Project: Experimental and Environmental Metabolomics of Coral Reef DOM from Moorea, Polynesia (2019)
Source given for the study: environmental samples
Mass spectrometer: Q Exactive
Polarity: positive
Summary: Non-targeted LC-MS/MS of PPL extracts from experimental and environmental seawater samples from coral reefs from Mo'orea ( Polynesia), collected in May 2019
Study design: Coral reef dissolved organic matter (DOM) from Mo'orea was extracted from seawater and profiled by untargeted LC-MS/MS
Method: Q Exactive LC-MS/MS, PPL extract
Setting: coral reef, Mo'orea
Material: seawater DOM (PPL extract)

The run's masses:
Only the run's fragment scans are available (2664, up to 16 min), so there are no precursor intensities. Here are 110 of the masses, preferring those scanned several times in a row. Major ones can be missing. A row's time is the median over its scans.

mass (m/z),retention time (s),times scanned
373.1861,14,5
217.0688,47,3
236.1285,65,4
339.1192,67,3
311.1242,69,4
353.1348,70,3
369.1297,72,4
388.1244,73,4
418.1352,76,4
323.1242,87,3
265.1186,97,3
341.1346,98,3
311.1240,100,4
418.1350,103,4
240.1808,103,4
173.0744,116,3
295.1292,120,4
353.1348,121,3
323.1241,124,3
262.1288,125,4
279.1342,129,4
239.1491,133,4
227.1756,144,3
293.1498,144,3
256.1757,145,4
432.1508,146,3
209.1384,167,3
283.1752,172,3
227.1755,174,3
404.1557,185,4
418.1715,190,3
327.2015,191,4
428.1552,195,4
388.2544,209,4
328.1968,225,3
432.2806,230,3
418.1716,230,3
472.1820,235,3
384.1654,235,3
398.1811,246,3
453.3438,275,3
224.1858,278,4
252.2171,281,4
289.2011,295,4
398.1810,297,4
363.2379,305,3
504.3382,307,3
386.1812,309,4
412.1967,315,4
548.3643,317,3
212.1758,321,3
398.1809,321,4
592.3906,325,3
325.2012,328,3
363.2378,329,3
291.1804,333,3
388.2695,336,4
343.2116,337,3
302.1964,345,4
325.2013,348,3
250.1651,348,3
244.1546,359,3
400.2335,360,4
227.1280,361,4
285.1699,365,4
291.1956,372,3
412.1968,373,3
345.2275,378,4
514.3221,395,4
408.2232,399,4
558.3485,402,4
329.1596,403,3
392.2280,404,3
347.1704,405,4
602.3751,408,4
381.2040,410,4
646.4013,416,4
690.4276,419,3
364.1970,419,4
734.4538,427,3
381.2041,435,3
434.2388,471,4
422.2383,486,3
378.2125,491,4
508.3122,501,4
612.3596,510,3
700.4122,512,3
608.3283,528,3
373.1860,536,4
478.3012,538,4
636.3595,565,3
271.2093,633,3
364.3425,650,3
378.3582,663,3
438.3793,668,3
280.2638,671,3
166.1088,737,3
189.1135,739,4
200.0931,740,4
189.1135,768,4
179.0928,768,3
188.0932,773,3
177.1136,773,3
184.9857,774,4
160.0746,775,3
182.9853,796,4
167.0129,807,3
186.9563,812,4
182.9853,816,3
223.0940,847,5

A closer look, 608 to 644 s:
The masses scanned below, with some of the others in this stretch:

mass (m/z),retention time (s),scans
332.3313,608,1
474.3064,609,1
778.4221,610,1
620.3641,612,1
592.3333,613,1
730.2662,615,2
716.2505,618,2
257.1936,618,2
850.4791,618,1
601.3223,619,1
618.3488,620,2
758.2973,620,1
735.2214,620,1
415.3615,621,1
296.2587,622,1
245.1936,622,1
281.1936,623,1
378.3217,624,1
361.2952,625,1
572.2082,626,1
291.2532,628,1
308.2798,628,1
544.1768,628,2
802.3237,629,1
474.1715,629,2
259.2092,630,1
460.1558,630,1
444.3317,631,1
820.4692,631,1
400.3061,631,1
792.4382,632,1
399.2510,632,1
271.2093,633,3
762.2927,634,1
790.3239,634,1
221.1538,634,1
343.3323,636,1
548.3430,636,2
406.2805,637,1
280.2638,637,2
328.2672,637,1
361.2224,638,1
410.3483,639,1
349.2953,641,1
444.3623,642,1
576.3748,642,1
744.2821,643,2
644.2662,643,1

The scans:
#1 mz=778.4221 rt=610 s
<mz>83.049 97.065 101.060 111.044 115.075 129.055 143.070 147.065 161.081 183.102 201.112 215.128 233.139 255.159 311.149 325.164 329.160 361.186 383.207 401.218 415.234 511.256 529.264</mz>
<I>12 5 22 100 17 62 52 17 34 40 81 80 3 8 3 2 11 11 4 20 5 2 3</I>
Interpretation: Ion C37H64NO16+, likely [M+NH4]+ of C37H60O16; structure open. (p = 0.90).
Assigned peaks:
  83.049: C5H7O+
  97.065: C6H9O+
  101.060: C5H9O2+
  111.044: C6H7O2+
  115.075: C6H11O2+
  129.055: C6H9O3+
  143.070: C7H11O3+
  147.065: C6H11O4+
  161.081: C7H13O4+
  183.102: C10H15O3+
  201.112: C10H17O4+
  215.128: C11H19O4+
  255.159: C14H23O4+
  329.160: C16H25O7+
  361.186: C17H29O8+
  401.218: C20H33O8+
  415.234: C21H35O8+

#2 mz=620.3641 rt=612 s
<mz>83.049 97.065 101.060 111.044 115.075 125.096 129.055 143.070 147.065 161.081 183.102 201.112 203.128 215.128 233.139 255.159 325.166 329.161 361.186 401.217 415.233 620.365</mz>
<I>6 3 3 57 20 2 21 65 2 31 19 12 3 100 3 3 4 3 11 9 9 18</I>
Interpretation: Ion C30H54NO12+, likely [M+NH4]+ of C30H50O12; structure open. (p = 0.91).
Assigned peaks:
  83.049: C5H7O+
  111.044: C6H7O2+
  115.075: C6H11O2+
  129.055: C6H9O3+
  143.070: C7H11O3+
  161.081: C7H13O4+
  183.102: C10H15O3+
  201.112: C10H17O4+
  215.128: C11H19O4+
  361.186: C17H29O8+
  401.217: C20H33O8+
  415.233: C21H35O8+
  620.365: C30H54NO12+ (precursor)

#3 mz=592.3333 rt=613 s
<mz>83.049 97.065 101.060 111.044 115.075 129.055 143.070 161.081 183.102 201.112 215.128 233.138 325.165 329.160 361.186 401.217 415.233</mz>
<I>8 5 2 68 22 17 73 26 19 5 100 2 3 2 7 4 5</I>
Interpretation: Ion C28H50NO12+, likely [M+NH4]+ of C28H46O12; structure open. (p = 0.98).
Assigned peaks:
  83.049: C5H7O+
  97.065: C6H9O+
  111.044: C6H7O2+
  115.075: C6H11O2+
  129.055: C6H9O3+
  143.070: C7H11O3+
  161.081: C7H13O4+
  183.102: C10H15O3+
  201.112: C10H17O4+
  215.128: C11H19O4+
  361.186: C17H29O8+
  401.217: C20H33O8+
  415.233: C21H35O8+

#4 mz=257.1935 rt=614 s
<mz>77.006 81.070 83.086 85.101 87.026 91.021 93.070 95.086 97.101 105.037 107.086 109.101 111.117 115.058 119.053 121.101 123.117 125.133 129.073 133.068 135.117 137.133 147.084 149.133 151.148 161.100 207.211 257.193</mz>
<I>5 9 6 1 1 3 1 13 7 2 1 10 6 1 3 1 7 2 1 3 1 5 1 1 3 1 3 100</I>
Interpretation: Ion formula C15H29OS+; adduct and structure open. (p = 0.95).
Assigned peaks:
  77.006: C2H5OS+
  81.070: C6H9+
  83.086: C6H11+
  85.101: C6H13+
  87.026: C4H7S+
  91.021: C3H7OS+
  93.070: C7H9+
  95.086: C7H11+
  97.101: C7H13+
  105.037: C4H9OS+
  107.086: C8H11+
  109.101: C8H13+
  111.117: C8H15+
  115.058: C6H11S+
  119.053: C5H11OS+
  121.101: C9H13+
  123.117: C9H15+
  125.133: C9H17+
  129.073: C7H13S+
  133.068: C6H13OS+
  135.117: C10H15+
  137.133: C10H17+
  147.084: C7H15OS+
  149.133: C11H17+
  151.148: C11H19+
  161.100: C8H17OS+ loss of C7H12
  207.211: C15H27+ loss of H2OS
  257.193: C15H29OS+ (precursor)

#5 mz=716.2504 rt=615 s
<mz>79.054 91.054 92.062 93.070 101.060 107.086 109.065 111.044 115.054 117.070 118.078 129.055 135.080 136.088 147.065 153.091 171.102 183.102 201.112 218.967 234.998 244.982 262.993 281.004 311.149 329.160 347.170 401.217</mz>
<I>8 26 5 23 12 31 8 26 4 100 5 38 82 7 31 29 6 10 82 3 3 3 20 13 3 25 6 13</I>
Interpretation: Low-mass fragments fit 171.102 C9H15O3+, 153.091 C9H13O2+, 147.065 C6H11O4+, 135.080 C9H11O+, 129.055 C6H9O3+, 117.070 C9H9+, 111.044 C6H7O2+, 109.065 C7H9O+, 107.086 C8H11+, 101.060 C5H9O2+, 93.070 C7H9+, 91.054 C7H7+, 79.054 C6H7+. Commonly read as 91.054 (benzyl or tropylium), though other structures fit.

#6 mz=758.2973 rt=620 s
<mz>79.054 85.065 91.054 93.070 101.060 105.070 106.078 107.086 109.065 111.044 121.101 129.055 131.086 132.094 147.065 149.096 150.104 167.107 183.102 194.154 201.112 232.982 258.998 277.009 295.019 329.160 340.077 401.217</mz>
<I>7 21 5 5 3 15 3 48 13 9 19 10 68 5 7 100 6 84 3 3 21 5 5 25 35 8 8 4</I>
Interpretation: Low-mass fragments fit 167.107 C10H15O2+, 149.096 C10H13O+, 147.065 C6H11O4+, 131.086 C10H11+, 129.055 C6H9O3+, 121.101 C9H13+, 111.044 C6H7O2+, 109.065 C7H9O+, 107.086 C8H11+, 105.070 C8H9+, 85.065 C5H9O+, 79.054 C6H7+.

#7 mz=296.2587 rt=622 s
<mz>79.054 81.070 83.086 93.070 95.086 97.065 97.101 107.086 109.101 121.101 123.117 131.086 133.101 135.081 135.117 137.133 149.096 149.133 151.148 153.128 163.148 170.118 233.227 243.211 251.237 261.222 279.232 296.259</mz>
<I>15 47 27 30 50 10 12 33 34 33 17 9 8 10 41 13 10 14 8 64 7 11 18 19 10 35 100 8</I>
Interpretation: Ion formula C18H34NO2+; adduct and structure open. (p = 1.00).
Assigned peaks:
  79.054: C6H7+
  81.070: C6H9+
  83.086: C6H11+
  93.070: C7H9+
  95.086: C7H11+
  97.065: C6H9O+
  97.101: C7H13+
  107.086: C8H11+
  109.101: C8H13+
  121.101: C9H13+
  123.117: C9H15+
  131.086: C10H11+
  133.101: C10H13+
  135.081: C9H11O+
  135.117: C10H15+
  137.133: C10H17+
  149.096: C10H13O+
  149.133: C11H17+
  151.148: C11H19+
  153.128: C10H17O+
  163.148: C12H19+
  170.118: C9H16NO2+
  233.227: C17H29+ loss of CH5NO2
  243.211: C18H27+ loss of 2 H2O + NH3
  251.237: C17H31O+ loss of CH3NO
  261.222: C18H29O+ loss of H2O + NH3
  279.232: C18H31O2+ loss of NH3
  296.259: C18H34NO2+ (precursor)

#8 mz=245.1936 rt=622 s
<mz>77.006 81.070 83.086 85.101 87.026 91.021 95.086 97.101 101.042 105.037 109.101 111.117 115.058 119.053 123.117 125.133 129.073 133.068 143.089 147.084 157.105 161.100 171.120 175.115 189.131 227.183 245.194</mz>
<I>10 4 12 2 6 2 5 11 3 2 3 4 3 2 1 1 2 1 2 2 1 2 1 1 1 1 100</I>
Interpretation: Ion C14H29OS+, likely [M+H]+ of C14H28OS; structure open. (p = 0.90).
Assigned peaks:
  77.006: C2H5OS+
  81.070: C6H9+
  83.086: C6H11+
  85.101: C6H13+
  87.026: C4H7S+
  91.021: C3H7OS+
  95.086: C7H11+
  97.101: C7H13+
  101.042: C5H9S+
  105.037: C4H9OS+
  109.101: C8H13+
  111.117: C8H15+
  115.058: C6H11S+
  119.053: C5H11OS+
  123.117: C9H15+
  125.133: C9H17+
  129.073: C7H13S+
  133.068: C6H13OS+
  143.089: C8H15S+
  147.084: C7H15OS+ loss of C7H14
  157.105: C9H17S+ loss of C5H12O
  161.100: C8H17OS+ loss of C6H12
  171.120: C10H19S+ loss of C4H10O
  175.115: C9H19OS+ loss of C5H10
  189.131: C10H21OS+ loss of C4H8
  227.183: C14H27S+ loss of H2O
  245.194: C14H29OS+ (precursor)

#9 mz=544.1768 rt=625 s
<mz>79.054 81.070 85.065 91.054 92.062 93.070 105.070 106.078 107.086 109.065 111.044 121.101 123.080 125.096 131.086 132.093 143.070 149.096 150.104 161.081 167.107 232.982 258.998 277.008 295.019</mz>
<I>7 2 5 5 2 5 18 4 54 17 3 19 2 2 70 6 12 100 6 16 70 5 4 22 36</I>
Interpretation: Low-mass fragments fit 161.081 C7H13O4+, 149.096 C10H13O+, 143.070 C7H11O3+, 131.086 C10H11+, 121.101 C9H13+, 109.065 C7H9O+, 107.086 C8H11+, 105.070 C8H9+, 79.054 C6H7+. Candidate ion formulas, none certain: C18H36NNaO14P+ 0.15.

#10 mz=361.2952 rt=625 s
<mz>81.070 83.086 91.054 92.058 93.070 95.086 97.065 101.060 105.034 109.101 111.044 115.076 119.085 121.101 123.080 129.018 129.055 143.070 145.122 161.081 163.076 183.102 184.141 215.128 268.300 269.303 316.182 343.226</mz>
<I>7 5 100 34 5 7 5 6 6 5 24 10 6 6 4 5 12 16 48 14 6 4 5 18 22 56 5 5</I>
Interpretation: Ion formula C20H41O5+; adduct and structure open. Another ion of the same compound would help confirm this. (p = 0.95).
Assigned peaks:
  81.070: C6H9+
  83.086: C6H11+
  91.054: C7H7+
  93.070: C7H9+
  95.086: C7H11+
  97.065: C6H9O+
  101.060: C5H9O2+
  105.034: C7H5O+
  109.101: C8H13+
  111.044: C6H7O2+
  115.076: C6H11O2+
  119.085: C9H11+
  121.101: C9H13+
  123.080: C8H11O+
  129.055: C6H9O3+
  143.070: C7H11O3+
  145.122: C8H17O2+
  161.081: C7H13O4+
  183.102: C10H15O3+

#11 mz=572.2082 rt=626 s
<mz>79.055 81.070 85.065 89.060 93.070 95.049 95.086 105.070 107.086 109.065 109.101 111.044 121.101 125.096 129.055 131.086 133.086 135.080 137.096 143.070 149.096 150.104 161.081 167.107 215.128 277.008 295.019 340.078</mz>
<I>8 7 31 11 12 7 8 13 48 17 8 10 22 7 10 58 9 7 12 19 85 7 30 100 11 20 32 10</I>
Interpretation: Low-mass fragments fit 167.107 C10H15O2+, 161.081 C7H13O4+, 149.096 C10H13O+, 143.070 C7H11O3+, 137.096 C9H13O+, 135.080 C9H11O+, 133.086 C6H13O3+, 131.086 C10H11+, 129.055 C6H9O3+, 125.096 C8H13O+, 121.101 C9H13+, 111.044 C6H7O2+, 109.101 C8H13+, 109.065 C7H9O+, 107.086 C8H11+, 105.070 C8H9+, 95.086 C7H11+, 95.049 C6H7O+, 93.070 C7H9+, 89.060 C4H9O2+, 85.065 C5H9O+, 81.070 C6H9+, 79.055 C6H7+.

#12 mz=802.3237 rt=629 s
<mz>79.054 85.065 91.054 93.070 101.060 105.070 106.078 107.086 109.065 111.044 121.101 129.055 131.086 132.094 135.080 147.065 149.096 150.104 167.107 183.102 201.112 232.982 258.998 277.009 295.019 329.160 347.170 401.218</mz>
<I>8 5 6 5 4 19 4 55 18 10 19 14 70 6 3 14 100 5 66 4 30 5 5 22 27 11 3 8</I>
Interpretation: Low-mass fragments fit 167.107 C10H15O2+, 149.096 C10H13O+, 147.065 C6H11O4+, 131.086 C10H11+, 129.055 C6H9O3+, 121.101 C9H13+, 111.044 C6H7O2+, 109.065 C7H9O+, 107.086 C8H11+, 105.070 C8H9+, 93.070 C7H9+, 91.054 C7H7+, 79.054 C6H7+.

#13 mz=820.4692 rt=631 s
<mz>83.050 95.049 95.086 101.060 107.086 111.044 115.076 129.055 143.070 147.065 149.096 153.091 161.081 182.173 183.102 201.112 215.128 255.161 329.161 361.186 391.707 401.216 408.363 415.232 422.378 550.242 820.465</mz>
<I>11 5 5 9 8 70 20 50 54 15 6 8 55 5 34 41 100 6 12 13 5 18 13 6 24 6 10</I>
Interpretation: Tentative composition C40H70NO16+. (p = 0.75).
Assigned peaks:
  83.050: C5H7O+
  95.049: C6H7O+
  95.086: C7H11+
  101.060: C5H9O2+
  107.086: C8H11+
  111.044: C6H7O2+
  115.076: C6H11O2+
  129.055: C6H9O3+
  143.070: C7H11O3+
  147.065: C6H11O4+
  149.096: C10H13O+
  153.091: C9H13O2+
  161.081: C7H13O4+
  183.102: C10H15O3+
  201.112: C10H17O4+
  215.128: C11H19O4+
  329.161: C16H25O7+
  361.186: C17H29O8+
  401.216: C20H33O8+
  408.363: C29H46N+
  415.232: C21H35O8+
  422.378: C30H48N+
  820.465: C40H70NO16+ (precursor)

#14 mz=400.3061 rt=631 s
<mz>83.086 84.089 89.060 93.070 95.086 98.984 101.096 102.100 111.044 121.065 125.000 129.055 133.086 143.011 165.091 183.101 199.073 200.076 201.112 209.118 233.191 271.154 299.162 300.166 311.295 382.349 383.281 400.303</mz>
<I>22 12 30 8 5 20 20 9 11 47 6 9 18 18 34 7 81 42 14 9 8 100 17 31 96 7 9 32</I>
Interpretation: Ion C22H42NO5+, likely [M+NH4]+ of C22H38O5; structure open. (p = 0.95).
Assigned peaks:
  83.086: C6H11+
  93.070: C7H9+
  95.086: C7H11+
  101.096: C6H13O+
  111.044: C6H7O2+
  121.065: C8H9O+
  129.055: C6H9O3+
  165.091: C10H13O2+
  183.101: C10H15O3+
  201.112: C10H17O4+
  209.118: C12H17O3+
  271.154: C14H23O5+
  311.295: C20H39O2+ loss of C2H3NO3
  400.303: C22H42NO5+ (precursor)
Structure candidates for C22H38O5 [M+NH4]+, most likely first:
  Triton X-45(n=4), CC(C)(C)CC(C)(C)c1ccc(OCCOCCOCCOCCO)cc1 31%
  not listed 69%

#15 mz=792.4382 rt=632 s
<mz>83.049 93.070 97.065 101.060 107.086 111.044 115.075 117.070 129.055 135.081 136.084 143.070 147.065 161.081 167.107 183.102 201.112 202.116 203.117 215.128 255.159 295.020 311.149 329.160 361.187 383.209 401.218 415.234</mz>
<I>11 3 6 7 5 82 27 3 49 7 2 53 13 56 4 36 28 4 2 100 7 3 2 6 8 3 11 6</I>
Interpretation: Ion C38H66NO16+, likely [M+NH4]+ of C38H62O16; structure open. (p = 0.97). Likely class: Carboxylic acids and derivatives.
Assigned peaks:
  83.049: C5H7O+
  97.065: C6H9O+
  101.060: C5H9O2+
  107.086: C8H11+
  111.044: C6H7O2+
  115.075: C6H11O2+
  129.055: C6H9O3+
  135.081: C9H11O+
  143.070: C7H11O3+
  147.065: C6H11O4+
  161.081: C7H13O4+
  167.107: C10H15O2+
  183.102: C10H15O3+
  201.112: C10H17O4+
  215.128: C11H19O4+
  255.159: C14H23O4+
  329.160: C16H25O7+
  361.187: C17H29O8+
  401.218: C20H33O8+
  415.234: C21H35O8+

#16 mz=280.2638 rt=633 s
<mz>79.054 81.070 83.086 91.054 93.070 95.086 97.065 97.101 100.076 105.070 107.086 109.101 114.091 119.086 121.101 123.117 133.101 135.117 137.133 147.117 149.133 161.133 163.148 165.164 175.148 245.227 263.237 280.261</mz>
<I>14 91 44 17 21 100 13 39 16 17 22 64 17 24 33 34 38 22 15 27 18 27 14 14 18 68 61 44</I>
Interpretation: Ion formula C18H34NO+; adduct and structure open. (p = 0.99). Likely class: Fatty Acyls.
Assigned peaks:
  79.054: C6H7+
  81.070: C6H9+
  83.086: C6H11+
  91.054: C7H7+
  93.070: C7H9+
  95.086: C7H11+
  97.065: C6H9O+
  97.101: C7H13+
  100.076: C5H10NO+
  105.070: C8H9+
  107.086: C8H11+
  109.101: C8H13+
  114.091: C6H12NO+
  119.086: C9H11+
  121.101: C9H13+
  123.117: C9H15+
  133.101: C10H13+
  135.117: C10H15+
  137.133: C10H17+
  147.117: C11H15+
  149.133: C11H17+
  163.148: C12H19+
  165.164: C12H21+
  245.227: C18H29+ loss of H2O + NH3
  263.237: C18H31O+ loss of NH3
  280.261: C18H34NO+ (precursor)

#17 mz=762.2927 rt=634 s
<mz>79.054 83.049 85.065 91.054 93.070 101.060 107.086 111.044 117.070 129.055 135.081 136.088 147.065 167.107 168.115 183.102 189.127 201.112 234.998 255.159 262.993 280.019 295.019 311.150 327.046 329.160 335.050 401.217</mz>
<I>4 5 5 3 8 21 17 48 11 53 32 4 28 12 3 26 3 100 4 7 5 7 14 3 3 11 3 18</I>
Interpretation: Low-mass fragments fit 167.107 C10H15O2+, 147.065 C6H11O4+, 135.081 C9H11O+, 129.055 C6H9O3+, 117.070 C9H9+, 111.044 C6H7O2+, 107.086 C8H11+, 101.060 C5H9O2+, 93.070 C7H9+, 85.065 C5H9O+, 83.049 C5H7O+.

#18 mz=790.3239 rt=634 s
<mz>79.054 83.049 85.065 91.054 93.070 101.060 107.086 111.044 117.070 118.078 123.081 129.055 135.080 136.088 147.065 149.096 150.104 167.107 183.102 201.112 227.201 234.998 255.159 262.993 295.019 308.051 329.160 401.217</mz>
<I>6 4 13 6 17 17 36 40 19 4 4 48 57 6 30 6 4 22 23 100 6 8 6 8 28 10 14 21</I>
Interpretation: Low-mass fragments fit 167.107 C10H15O2+, 149.096 C10H13O+, 147.065 C6H11O4+, 135.080 C9H11O+, 129.055 C6H9O3+, 117.070 C9H9+, 111.044 C6H7O2+, 107.086 C8H11+, 101.060 C5H9O2+, 93.070 C7H9+, 91.054 C7H7+, 85.065 C5H9O+, 79.054 C6H7+.

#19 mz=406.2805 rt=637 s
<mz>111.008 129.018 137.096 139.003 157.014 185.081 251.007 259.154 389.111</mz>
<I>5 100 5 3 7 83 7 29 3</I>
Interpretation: Ion C20H40NO7+, likely [M+NH4]+ of C20H36O7; structure open. (p = 0.99). Likely class: Carboxylic acids and derivatives.
Assigned peaks:
  111.008: C5H3O3+
  129.018: C5H5O4+
  137.096: C9H13O+
  157.014: C6H5O5+
  185.081: C9H13O4+
  259.154: C13H23O5+
Structure candidates for C20H36O7 [M+NH4]+, most likely first:
  CCCCCCOC(=O)C(O)(CC(=O)OCCCC)CC(=O)OCCCC 28%
  CCCCCCOC(=O)CC(O)(CC(=O)OCCCC)C(=O)OCCCC (in silico) 15%
  tributyl 2-ethoxypropane-1,2,3-tricarboxylate, CCCCOC(=O)CC(CC(=O)OCCCC)(OCC)C(=O)OCCCC 4%
  not listed 53%

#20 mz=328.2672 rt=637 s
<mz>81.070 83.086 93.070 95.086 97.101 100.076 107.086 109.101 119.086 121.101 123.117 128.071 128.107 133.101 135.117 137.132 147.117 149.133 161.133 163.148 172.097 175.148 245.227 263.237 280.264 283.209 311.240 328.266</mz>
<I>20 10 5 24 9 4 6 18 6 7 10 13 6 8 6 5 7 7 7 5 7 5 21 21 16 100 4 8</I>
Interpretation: Level 4: C19H37NOS | [M+H]+.
Assigned peaks:
  81.070: C6H9+
  83.086: C6H11+
  93.070: C7H9+
  95.086: C7H11+
  97.101: C7H13+
  100.076: C5H10NO+
  107.086: C8H11+
  109.101: C8H13+
  119.086: C9H11+
  121.101: C9H13+
  123.117: C9H15+
  128.107: C7H14NO+
  133.101: C10H13+
  135.117: C10H15+
  137.132: C10H17+
  147.117: C11H15+
  149.133: C11H17+
  161.133: C12H17+
  163.148: C12H19+
  175.148: C13H19+
  245.227: C18H29+
  263.237: C18H31O+
  280.264: C18H34NO+ loss of CH4S
  283.209: C17H31OS+ loss of C2H7N
  311.240: C19H35OS+ loss of NH3
  328.266: C19H38NOS+ (precursor)

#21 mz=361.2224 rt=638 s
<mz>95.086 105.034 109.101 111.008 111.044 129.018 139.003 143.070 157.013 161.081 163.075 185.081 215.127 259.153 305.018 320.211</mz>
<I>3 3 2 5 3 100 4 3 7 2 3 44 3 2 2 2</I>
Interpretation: Tributyl citrate, CCCCOC(=O)CC(O)(CC(=O)OCCCC)C(=O)OCCCC or a close isomer (C18H32O7, [M+H]+). (p = 0.97). Likely class: Carboxylic acids and derivatives.
Assigned peaks:
  111.008: C5H3O3+
  129.018: C5H5O4+
  157.013: C6H5O5+
  185.081: C9H13O4+
Structure candidates for C18H32O7 [M+H]+, most likely first:
  Tributyl citrate, CCCCOC(=O)CC(O)(CC(=O)OCCCC)C(=O)OCCCC 29%
  tris(2-methylpropyl) 2-hydroxypropane-1,2,3-tricarboxylate, CC(C)COC(=O)CC(O)(CC(=O)OCC(C)C)C(=O)OCC(C)C 4%
  not listed 67%

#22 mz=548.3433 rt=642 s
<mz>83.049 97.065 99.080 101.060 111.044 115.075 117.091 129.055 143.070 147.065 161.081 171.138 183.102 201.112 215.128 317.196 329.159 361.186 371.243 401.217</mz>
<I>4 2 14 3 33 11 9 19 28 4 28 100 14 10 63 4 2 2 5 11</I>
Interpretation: Ion C27H50NO10+, likely [M+NH4]+ of C27H46O10; structure open. (p = 0.99).
Assigned peaks:
  99.080: C6H11O+
  111.044: C6H7O2+
  115.075: C6H11O2+
  117.091: C6H13O2+
  129.055: C6H9O3+
  143.070: C7H11O3+
  147.065: C6H11O4+
  161.081: C7H13O4+
  171.138: C10H19O2+
  183.102: C10H15O3+
  201.112: C10H17O4+
  215.128: C11H19O4+
  371.243: C20H35O6+
  401.217: C20H33O8+

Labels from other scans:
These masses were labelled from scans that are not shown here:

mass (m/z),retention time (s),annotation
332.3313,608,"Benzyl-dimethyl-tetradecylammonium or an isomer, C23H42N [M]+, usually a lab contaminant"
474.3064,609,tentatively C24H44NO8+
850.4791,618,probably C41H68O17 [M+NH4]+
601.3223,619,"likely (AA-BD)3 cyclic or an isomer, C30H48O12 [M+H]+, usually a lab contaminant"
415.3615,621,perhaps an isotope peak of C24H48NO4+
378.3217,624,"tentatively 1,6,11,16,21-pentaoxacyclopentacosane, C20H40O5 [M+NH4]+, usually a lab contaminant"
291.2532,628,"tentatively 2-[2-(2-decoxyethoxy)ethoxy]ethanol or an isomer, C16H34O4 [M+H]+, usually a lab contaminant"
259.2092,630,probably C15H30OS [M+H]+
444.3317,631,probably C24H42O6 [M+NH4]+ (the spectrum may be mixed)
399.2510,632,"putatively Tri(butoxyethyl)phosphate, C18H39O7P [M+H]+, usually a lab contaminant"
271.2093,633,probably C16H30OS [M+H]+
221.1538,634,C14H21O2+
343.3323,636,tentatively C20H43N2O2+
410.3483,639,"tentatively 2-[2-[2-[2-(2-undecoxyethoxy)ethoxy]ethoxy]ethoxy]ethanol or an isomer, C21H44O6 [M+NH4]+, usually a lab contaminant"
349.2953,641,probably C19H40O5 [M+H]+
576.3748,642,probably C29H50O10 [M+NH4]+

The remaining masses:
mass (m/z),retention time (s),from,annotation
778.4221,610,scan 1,probably C37H60O16 [M+NH4]+
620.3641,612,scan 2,probably C30H50O12 [M+NH4]+
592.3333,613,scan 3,probably C28H46O12 [M+NH4]+
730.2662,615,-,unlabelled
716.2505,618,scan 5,unlabelled
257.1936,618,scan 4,C15H29OS+
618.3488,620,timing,"probably [M+NH4]+ of the molecule that gives 601.3223 (likely (AA-BD)3 cyclic or an isomer), usually a lab contaminant"
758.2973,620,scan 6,unlabelled
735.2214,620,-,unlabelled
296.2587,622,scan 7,C18H34NO2+
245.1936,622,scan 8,probably C14H28OS [M+H]+
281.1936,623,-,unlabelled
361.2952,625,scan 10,probably C20H41O5+
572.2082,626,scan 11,unlabelled
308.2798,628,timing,"probably [M+NH4]+ of the molecule that gives 291.2532 (tentatively 2-[2-(2-decoxyethoxy)ethoxy]ethanol or an isomer), usually a lab contaminant"
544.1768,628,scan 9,unlabelled
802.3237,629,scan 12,unlabelled
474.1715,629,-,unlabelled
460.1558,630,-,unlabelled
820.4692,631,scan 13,tentatively C40H70NO16+
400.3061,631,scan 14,probably C22H38O5 [M+NH4]+
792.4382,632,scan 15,probably C38H62O16 [M+NH4]+
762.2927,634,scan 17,unlabelled
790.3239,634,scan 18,unlabelled
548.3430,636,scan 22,probably C27H46O10 [M+NH4]+
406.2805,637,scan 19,probably C20H36O7 [M+NH4]+
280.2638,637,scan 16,C18H34NO+
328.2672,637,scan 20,probably C19H37NOS [M+H]+
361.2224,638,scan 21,"Tributyl citrate or an isomer, C18H32O7 [M+H]+, usually a lab contaminant"
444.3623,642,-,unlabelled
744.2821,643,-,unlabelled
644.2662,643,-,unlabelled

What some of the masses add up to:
- At 619 s, 2 masses probably come from one molecule, likely (AA-BD)3 cyclic or an isomer (C30H48O12), usually a lab contaminant: 601.3223 [M+H]+ and 618.3488 [M+NH4]+.
- At 628 s, 2 masses probably come from one molecule, tentatively 2-[2-(2-decoxyethoxy)ethoxy]ethanol or an isomer (C16H34O4), usually a lab contaminant: 291.2532 [M+H]+ and 308.2798 [M+NH4]+.